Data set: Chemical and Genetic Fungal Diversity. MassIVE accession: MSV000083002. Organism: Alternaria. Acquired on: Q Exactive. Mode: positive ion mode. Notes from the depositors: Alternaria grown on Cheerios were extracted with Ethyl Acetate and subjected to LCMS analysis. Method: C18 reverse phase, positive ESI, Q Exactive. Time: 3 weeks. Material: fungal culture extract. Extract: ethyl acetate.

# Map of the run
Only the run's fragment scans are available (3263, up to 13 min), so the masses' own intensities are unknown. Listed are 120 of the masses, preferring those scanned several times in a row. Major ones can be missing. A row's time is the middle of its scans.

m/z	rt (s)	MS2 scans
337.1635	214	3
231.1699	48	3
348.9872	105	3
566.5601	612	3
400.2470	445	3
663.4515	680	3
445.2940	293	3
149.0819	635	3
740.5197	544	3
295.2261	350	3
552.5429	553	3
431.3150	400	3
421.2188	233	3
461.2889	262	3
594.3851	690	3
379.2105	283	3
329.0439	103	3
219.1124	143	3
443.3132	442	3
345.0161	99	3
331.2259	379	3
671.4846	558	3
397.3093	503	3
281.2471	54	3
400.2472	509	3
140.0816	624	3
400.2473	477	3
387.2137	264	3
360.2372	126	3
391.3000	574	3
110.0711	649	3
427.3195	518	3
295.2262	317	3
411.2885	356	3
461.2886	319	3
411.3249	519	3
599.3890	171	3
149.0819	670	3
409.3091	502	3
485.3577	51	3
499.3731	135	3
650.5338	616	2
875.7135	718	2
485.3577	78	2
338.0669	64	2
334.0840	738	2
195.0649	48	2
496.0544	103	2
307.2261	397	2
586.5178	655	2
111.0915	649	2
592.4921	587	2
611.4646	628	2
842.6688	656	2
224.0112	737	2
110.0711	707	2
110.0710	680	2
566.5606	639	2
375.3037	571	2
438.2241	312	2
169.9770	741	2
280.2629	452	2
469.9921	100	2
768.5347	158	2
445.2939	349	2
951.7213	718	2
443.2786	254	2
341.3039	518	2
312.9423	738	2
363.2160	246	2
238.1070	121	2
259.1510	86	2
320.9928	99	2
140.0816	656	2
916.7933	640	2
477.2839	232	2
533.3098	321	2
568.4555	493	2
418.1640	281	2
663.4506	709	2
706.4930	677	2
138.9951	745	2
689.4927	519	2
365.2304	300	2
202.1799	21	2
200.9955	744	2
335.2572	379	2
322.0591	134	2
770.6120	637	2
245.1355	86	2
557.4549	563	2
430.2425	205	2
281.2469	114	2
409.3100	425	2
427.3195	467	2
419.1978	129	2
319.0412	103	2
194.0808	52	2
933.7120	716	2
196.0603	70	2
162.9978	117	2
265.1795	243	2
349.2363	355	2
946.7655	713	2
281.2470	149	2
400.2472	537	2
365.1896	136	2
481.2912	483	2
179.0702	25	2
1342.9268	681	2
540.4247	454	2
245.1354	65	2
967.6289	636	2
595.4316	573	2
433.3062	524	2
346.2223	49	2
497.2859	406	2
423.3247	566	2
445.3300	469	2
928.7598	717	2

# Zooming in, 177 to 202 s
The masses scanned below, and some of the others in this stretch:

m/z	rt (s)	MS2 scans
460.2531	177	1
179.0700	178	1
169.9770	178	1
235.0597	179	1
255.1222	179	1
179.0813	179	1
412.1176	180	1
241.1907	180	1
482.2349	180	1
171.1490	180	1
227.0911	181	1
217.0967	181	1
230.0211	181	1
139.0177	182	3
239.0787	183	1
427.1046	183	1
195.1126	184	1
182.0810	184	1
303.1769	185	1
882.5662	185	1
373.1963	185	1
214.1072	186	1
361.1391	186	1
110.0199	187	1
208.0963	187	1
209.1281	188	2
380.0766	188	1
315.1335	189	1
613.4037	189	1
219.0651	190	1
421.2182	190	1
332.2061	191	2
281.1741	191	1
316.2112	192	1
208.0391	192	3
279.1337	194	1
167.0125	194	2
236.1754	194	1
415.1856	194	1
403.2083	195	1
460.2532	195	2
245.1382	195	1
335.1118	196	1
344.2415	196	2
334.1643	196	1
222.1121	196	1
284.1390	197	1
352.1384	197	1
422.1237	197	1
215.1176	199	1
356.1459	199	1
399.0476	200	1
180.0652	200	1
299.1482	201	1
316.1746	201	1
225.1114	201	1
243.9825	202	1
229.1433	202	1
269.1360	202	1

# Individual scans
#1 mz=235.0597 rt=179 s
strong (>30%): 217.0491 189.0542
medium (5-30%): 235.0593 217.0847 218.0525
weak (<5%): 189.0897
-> Likely formula C12H10O5 ([M+H]+, ion C12H11O5+).
Candidates for C12H10O5 [M+H]+, with the chance of each: 0.12 Cc1cc(=O)c2c(CC(=O)O)cc(O)cc2o1; 0.08 Anhydrobrazilic Acid, COc1ccc2c(=O)c(CC(=O)O)coc2c1; 0.04 6-acetyl-5,7-dihydroxy-2-methylchromen-4-one, CC(=O)c1c(O)cc2oc(C)cc(=O)c2c1O; 0.76 none of these
Peak assignments: 189.0542 C11H9O3+; 217.0491 C12H9O4+; 235.0593 precursor

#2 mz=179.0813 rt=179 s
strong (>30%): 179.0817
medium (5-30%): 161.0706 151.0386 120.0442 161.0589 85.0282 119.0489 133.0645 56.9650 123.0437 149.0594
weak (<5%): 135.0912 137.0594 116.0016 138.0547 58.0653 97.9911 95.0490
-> The ion is C9H11N2O2+.
Peak assignments: 58.0653 C3H8N+; 85.0282 C4H5O2+; 95.0490 C6H7O+; 119.0489 C8H7O+; 120.0442 C7H6NO+; 123.0437 C7H7O2+; 135.0912 C8H11N2+; 137.0594 C8H9O2+; 138.0547 C7H8NO2+; 161.0706 C9H9N2O+; 179.0817 precursor

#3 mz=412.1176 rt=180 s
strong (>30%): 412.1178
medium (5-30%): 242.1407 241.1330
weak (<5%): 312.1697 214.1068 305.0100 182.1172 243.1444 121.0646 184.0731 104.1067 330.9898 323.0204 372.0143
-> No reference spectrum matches. Candidate ion formulas, none certain: C17H22N3O7S+, score 0.10. Low-mass fragments fit 121.0646 C8H9O+, 104.1067 C5H14NO+.

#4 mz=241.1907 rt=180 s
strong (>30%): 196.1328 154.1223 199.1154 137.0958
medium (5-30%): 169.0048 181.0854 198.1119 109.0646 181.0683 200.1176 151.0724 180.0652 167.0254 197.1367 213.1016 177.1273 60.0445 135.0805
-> Likely formula C13H21NO2 ([M+NH4]+, ion C13H25N2O2+).
Peak assignments: 60.0445 C2H6NO+; 109.0646 C7H9O+; 137.0958 C9H13O+; 154.1223 C9H16NO+; 177.1273 C12H17O+; 196.1328 C11H18NO2+

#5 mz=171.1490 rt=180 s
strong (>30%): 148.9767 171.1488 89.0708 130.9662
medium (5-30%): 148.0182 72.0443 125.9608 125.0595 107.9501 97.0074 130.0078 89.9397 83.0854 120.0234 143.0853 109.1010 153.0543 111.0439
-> Ion formula probably C9H19N2O+. Much of the strong signal is not assigned to this ion.

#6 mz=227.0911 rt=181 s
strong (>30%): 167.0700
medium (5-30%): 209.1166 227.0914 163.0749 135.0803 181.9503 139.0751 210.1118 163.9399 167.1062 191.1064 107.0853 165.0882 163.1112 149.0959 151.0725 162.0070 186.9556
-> Likely formula C11H14O5 ([M+H]+, ion C11H15O5+).
Peak assignments: 107.0853 C8H11+; 135.0803 C9H11O+; 139.0751 C8H11O2+; 149.0959 C10H13O+; 163.0749 C10H11O2+; 167.0700 C9H11O3+; 227.0914 precursor

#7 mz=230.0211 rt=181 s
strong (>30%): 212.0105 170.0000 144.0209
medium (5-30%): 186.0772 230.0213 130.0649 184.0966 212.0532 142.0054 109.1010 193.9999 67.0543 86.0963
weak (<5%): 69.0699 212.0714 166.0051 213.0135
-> Likely formula C9H8ClNO4 ([M+H]+, ion C9H9ClNO4+).
Candidates for C9H8ClNO4 [M+H]+, with the chance of each: 0.22 3-(5-chloro-2-hydroxyanilino)-3-oxopropanoic acid, O=C(O)CC(=O)Nc1cc(Cl)ccc1O; 0.78 none of these
Peak assignments: 67.0543 C5H7+; 142.0054 C6H5ClNO+; 144.0209 C6H7ClNO+; 166.0051 C8H5ClNO+; 170.0000 C7H5ClNO2+; 193.9999 C9H5ClNO2+; 212.0105 C9H7ClNO3+; 230.0213 precursor

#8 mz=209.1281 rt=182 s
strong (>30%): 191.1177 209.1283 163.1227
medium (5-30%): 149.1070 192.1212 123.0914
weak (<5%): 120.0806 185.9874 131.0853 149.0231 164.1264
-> The ion is C11H17N2O2+.
Peak assignments: 120.0806 C8H10N+; 123.0914 C7H11N2+; 131.0853 C10H11+; 149.1070 C9H13N2+; 163.1227 C10H15N2+; 191.1177 C11H15N2O+; 209.1283 precursor

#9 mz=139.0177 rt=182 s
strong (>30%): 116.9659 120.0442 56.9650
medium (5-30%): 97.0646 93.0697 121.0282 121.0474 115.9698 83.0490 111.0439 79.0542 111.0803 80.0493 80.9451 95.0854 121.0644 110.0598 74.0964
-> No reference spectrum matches. Formula: undetermined.

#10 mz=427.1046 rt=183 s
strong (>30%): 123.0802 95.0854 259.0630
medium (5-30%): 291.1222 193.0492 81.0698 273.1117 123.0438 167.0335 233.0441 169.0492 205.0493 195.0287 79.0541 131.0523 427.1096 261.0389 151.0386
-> Likely formula C19H22O9S ([M+H]+, ion C19H23O9S+).
Candidates for C19H22O9S [M+H]+, with the chance of each: 0.07 CC1CCCC(S(=O)CC(=O)C(=O)O)CC(=O)c2c(O)cc(O)cc2CC(=O)O1 (in silico); 0.05 Cyclosulfoxicurvularin, CC1CCCC2C(C(=O)c3c(O)cc(O)cc3CC(=O)O1)C(O)(C(=O)O)C[S+]2[O-]; 0.88 none of these
Peak assignments: 79.0541 C6H7+; 81.0698 C6H9+; 95.0854 C7H11+; 123.0438 C7H7O2+; 123.0802 C8H11O+; 131.0523 C6H11OS+; 151.0386 C8H7O3+; 167.0335 C8H7O4+; 169.0492 C8H9O4+; 193.0492 C10H9O4+; 195.0287 C9H7O5+; 205.0493 C11H9O4+; 233.0441 C12H9O5+; 259.0630 C11H15O5S+; 261.0389 C13H9O6+; 273.1117 C16H17O4+; 291.1222 C16H19O5+; 427.1096 precursor

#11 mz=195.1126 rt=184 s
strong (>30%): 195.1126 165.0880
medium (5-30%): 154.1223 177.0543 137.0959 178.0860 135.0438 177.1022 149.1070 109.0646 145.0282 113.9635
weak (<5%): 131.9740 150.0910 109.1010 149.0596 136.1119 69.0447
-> The ion is C10H15N2O2+. A better scan would help confirm this.

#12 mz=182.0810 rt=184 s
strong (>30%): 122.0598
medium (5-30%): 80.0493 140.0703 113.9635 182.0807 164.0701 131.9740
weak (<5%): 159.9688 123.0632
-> Likely formula C9H11NO3 ([M+H]+, ion C9H12NO3+).
Peak assignments: 80.0493 C5H6N+; 122.0598 C7H8NO+; 140.0703 C7H10NO2+; 164.0701 C9H10NO2+; 182.0807 precursor

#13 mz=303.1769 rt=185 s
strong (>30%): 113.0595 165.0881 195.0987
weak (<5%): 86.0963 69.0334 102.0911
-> The ion is C11H23N6O4+.
Peak assignments: 69.0334 C4H5O+; 86.0963 C5H12N+; 102.0911 C5H12NO+; 113.0595 C6H9O2+; 165.0881 C6H9N6+

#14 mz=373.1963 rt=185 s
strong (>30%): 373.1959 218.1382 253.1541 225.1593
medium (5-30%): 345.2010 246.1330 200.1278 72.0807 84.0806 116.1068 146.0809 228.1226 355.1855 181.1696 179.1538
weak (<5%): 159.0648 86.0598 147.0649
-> Likely formula C17H28N2O7 ([M+H]+, ion C17H29N2O7+).
Peak assignments: 72.0807 C4H10N+; 84.0806 C5H10N+; 86.0598 C4H8NO+; 116.1068 C6H14NO+; 146.0809 C6H12NO3+; 147.0649 C6H11O4+; 159.0648 C7H11O4+; 179.1538 C11H19N2+; 181.1696 C11H21N2+; 200.1278 C10H18NO3+; 218.1382 C10H20NO4+; 225.1593 C12H21N2O2+; 228.1226 C11H18NO4+; 246.1330 C11H20NO5+; 253.1541 C13H21N2O3+; 345.2010 C16H29N2O6+; 355.1855 C17H27N2O6+; 373.1959 precursor

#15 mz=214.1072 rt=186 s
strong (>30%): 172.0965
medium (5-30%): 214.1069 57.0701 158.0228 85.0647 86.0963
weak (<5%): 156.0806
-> Likely formula C10H15NO4 ([M+H]+, ion C10H16NO4+).
Peak assignments: 57.0701 C4H9+; 85.0647 C5H9O+; 86.0963 C5H12N+; 172.0965 C8H14NO3+; 214.1069 precursor

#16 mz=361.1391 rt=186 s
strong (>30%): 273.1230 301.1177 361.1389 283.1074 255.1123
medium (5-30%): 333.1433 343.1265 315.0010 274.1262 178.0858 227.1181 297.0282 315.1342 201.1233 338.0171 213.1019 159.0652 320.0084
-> Likely formula C18H20N2O6 ([M+H]+, ion C18H21N2O6+).
Candidates for C18H20N2O6 [M+H]+, with the chance of each: 0.09 CC1=C(CCC(=O)O)C(=Cc2[nH]c(C=O)c(C)c2CCC(=O)O)NC1=O (in silico); 0.03 Cc1c(-c2[nH]c(C=O)c(CCC(=O)O)c2C)[nH]c(C=O)c1CCC(=O)O (in silico); 0.03 Cc1c(C=O)[nH]c(-c2[nH]c(C=O)c(C)c2CCC(=O)O)c1CCC(=O)O (in silico); 0.85 none of these
Peak assignments: 159.0652 C7H11O4+; 178.0858 C10H12NO2+; 213.1019 C13H13N2O+; 227.1181 C14H15N2O+; 255.1123 C15H15N2O2+; 273.1230 C15H17N2O3+; 283.1074 C16H15N2O3+; 301.1177 C16H17N2O4+; 315.1342 C17H19N2O4+; 333.1433 C17H21N2O5+; 361.1389 precursor

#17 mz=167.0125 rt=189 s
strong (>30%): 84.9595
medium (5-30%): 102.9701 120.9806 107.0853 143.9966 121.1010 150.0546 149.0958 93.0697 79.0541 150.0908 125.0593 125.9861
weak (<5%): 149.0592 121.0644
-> Likely inorganic or metal-containing ion.

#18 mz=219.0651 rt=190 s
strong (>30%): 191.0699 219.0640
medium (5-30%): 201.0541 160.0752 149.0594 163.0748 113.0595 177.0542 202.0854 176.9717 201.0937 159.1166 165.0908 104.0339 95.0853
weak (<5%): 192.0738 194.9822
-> The ion is C12H11O4+.
Peak assignments: 149.0594 C9H9O2+; 163.0748 C10H11O2+; 177.0542 C10H9O3+; 191.0699 C11H11O3+; 201.0541 C12H9O3+; 219.0640 precursor

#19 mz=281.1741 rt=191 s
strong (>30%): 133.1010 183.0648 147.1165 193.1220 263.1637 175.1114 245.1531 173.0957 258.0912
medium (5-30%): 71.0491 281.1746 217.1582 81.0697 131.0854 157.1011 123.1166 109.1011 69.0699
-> The ion is C16H25O4+.
Peak assignments: 69.0699 C5H9+; 71.0491 C4H7O+; 81.0697 C6H9+; 109.1011 C8H13+; 123.1166 C9H15+; 131.0854 C10H11+; 133.1010 C10H13+; 147.1165 C11H15+; 175.1114 C12H15O+; 183.0648 C9H11O4+; 193.1220 C12H17O2+; 217.1582 C15H21O+; 245.1531 C16H21O2+; 263.1637 C16H23O3+; 281.1746 precursor

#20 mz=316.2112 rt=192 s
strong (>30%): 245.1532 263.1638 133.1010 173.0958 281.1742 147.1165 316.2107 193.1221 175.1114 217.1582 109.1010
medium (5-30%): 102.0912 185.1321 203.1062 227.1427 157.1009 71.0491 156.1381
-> The ion is C16H30NO5+.
Peak assignments: 71.0491 C4H7O+; 109.1010 C8H13+; 133.1010 C10H13+; 147.1165 C11H15+; 156.1381 C9H18NO+; 157.1009 C12H13+; 173.0958 C12H13O+; 185.1321 C14H17+; 203.1062 C13H15O2+; 217.1582 C15H21O+; 227.1427 C16H19O+; 245.1532 C16H21O2+; 263.1638 C16H23O3+; 281.1742 C16H25O4+; 316.2107 precursor

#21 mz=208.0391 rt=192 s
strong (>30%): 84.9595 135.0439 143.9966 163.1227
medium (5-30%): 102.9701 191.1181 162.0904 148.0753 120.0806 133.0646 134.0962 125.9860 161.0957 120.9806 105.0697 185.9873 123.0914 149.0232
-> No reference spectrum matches. Formula: undetermined.

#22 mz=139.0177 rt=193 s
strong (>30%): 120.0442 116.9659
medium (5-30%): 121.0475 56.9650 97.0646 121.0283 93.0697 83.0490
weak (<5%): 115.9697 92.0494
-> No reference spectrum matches. Formula: undetermined.

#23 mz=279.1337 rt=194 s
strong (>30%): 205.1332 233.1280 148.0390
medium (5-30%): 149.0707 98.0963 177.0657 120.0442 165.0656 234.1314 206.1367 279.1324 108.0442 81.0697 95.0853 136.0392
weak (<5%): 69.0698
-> Ion formula probably C14H19N2O4+.
Peak assignments: 69.0698 C5H9+; 81.0697 C6H9+; 95.0853 C7H11+; 98.0963 C6H12N+; 108.0442 C6H6NO+; 120.0442 C7H6NO+; 136.0392 C7H6NO2+; 148.0390 C8H6NO2+; 149.0707 C8H9N2O+; 165.0656 C8H9N2O2+; 177.0657 C9H9N2O2+; 205.1332 C12H17N2O+; 233.1280 C13H17N2O2+; 279.1324 precursor

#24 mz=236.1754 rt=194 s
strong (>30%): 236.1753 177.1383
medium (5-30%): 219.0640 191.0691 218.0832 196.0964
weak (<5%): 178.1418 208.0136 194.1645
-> Ion formula probably C13H22N3O+. This spectrum alone may not be enough to confirm it.
Peak assignments: 177.1383 C11H17N2+; 194.1645 C11H20N3+; 236.1753 precursor

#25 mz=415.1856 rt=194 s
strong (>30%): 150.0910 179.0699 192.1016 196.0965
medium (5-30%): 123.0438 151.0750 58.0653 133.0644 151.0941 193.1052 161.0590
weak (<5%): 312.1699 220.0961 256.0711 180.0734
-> Likely formula C22H26N2O6 ([M+H]+, ion C22H27N2O6+).
Peak assignments: 58.0653 C3H8N+; 123.0438 C7H7O2+; 133.0644 C9H9O+; 150.0910 C9H12NO+; 151.0750 C9H11O2+; 161.0590 C10H9O2+; 179.0699 C10H11O3+; 192.1016 C11H14NO2+; 196.0965 C10H14NO3+; 220.0961 C12H14NO3+

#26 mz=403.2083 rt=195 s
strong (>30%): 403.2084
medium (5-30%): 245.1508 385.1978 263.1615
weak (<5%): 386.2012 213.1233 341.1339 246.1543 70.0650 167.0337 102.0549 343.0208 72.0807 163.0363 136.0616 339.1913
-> Likely formula C21H32O6 ([M+Na]+, ion C21H32NaO6+).
Peak assignments: 163.0363 C7H8NaO3+; 167.0337 C8H7O4+; 245.1508 C14H22NaO2+; 263.1615 C14H24NaO3+; 339.1913 C20H28NaO3+; 385.1978 C21H30NaO5+; 403.2084 precursor

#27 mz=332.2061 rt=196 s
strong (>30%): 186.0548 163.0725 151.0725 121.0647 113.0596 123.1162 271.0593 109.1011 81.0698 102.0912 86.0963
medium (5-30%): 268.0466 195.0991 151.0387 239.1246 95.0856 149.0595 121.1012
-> Ion formula probably C16H30NO6+. A better scan would help confirm this.

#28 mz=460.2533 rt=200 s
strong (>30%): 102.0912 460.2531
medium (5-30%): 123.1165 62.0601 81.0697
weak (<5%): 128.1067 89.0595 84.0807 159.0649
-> Ion formula probably C22H38NO9+. A better scan would help confirm this.
Peak assignments: 62.0601 C2H8NO+; 81.0697 C6H9+; 84.0807 C5H10N+; 89.0595 C4H9O2+; 102.0912 C5H12NO+; 123.1165 C9H15+; 128.1067 C7H14NO+; 159.0649 C7H11O4+; 460.2531 precursor

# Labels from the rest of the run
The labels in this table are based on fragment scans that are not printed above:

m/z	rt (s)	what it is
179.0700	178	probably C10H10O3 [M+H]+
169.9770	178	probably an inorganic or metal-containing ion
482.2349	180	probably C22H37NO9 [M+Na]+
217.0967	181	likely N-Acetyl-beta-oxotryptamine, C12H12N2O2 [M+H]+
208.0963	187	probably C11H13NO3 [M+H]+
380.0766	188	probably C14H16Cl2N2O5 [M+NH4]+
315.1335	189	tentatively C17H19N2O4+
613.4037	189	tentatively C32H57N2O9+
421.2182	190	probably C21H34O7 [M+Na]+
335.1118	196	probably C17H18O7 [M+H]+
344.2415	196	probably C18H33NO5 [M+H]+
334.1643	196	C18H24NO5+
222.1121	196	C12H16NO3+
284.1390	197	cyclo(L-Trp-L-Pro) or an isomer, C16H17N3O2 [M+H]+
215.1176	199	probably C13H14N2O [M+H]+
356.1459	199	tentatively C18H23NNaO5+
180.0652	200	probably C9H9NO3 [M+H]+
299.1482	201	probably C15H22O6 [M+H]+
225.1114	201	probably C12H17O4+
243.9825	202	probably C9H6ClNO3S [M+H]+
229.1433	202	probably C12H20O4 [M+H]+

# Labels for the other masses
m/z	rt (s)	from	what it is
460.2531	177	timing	probably [M+H]+ of the molecule that gives 482.2349 (C22H37NO9)
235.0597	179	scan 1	probably C12H10O5 [M+H]+
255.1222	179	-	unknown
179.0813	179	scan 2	C9H11N2O2+
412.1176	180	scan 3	unknown
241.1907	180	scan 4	probably C13H21NO2 [M+NH4]+
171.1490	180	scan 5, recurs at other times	tentatively C9H19N2O+ (the spectrum may be mixed) (perhaps background, or a peak's tail)
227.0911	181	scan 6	probably C11H14O5 [M+H]+
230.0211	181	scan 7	probably C9H8ClNO4 [M+H]+
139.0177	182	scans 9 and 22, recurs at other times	unknown (perhaps background, or a peak's tail)
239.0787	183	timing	probably [M+Na]+ of the molecule that gives 217.0967 (likely N-Acetyl-beta-oxotryptamine)
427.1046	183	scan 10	probably C19H22O9S [M+H]+
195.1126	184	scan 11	probably C10H15N2O2+
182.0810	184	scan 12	probably C9H11NO3 [M+H]+
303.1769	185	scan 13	C11H23N6O4+
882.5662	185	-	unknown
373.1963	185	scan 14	probably C17H28N2O7 [M+H]+
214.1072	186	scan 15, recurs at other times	probably C10H15NO4 [M+H]+ (perhaps background, or a peak's tail)
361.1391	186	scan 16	probably C18H20N2O6 [M+H]+
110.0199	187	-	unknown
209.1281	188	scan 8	C11H17N2O2+
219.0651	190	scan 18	C12H11O4+
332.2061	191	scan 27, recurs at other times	tentatively C16H30NO6+ (perhaps background, or a peak's tail)
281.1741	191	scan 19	C16H25O4+
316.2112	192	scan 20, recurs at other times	C16H30NO5+ (perhaps background, or a peak's tail)
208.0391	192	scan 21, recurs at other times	unknown (perhaps background, or a peak's tail)
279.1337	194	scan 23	tentatively C14H19N2O4+
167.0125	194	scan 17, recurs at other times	probably an inorganic or metal-containing ion (perhaps background, or a peak's tail)
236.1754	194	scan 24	tentatively C13H22N3O+
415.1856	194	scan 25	probably C22H26N2O6 [M+H]+
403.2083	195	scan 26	probably C21H32O6 [M+Na]+
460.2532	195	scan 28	tentatively C22H38NO9+
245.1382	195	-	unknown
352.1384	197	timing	probably [M+NH4]+ of the molecule that gives 335.1118 (C17H18O7)
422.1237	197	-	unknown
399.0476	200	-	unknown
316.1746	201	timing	probably [M+NH4]+ of the molecule that gives 299.1482 (C15H22O6)
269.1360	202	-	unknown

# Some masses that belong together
- At 180 s, 2 masses probably come from one molecule, C22H37NO9: 482.2349 [M+Na]+ and 460.2531 [M+H]+.
- At 181 s, 2 masses probably come from one molecule, likely N-Acetyl-beta-oxotryptamine (C12H12N2O2): 217.0967 [M+H]+ and 239.0787 [M+Na]+.
- At 196 s, 2 masses probably come from one molecule, C17H18O7: 335.1118 [M+H]+ and 352.1384 [M+NH4]+.
- At 201 s, 2 masses probably come from one molecule, C15H22O6: 299.1482 [M+H]+ and 316.1746 [M+NH4]+.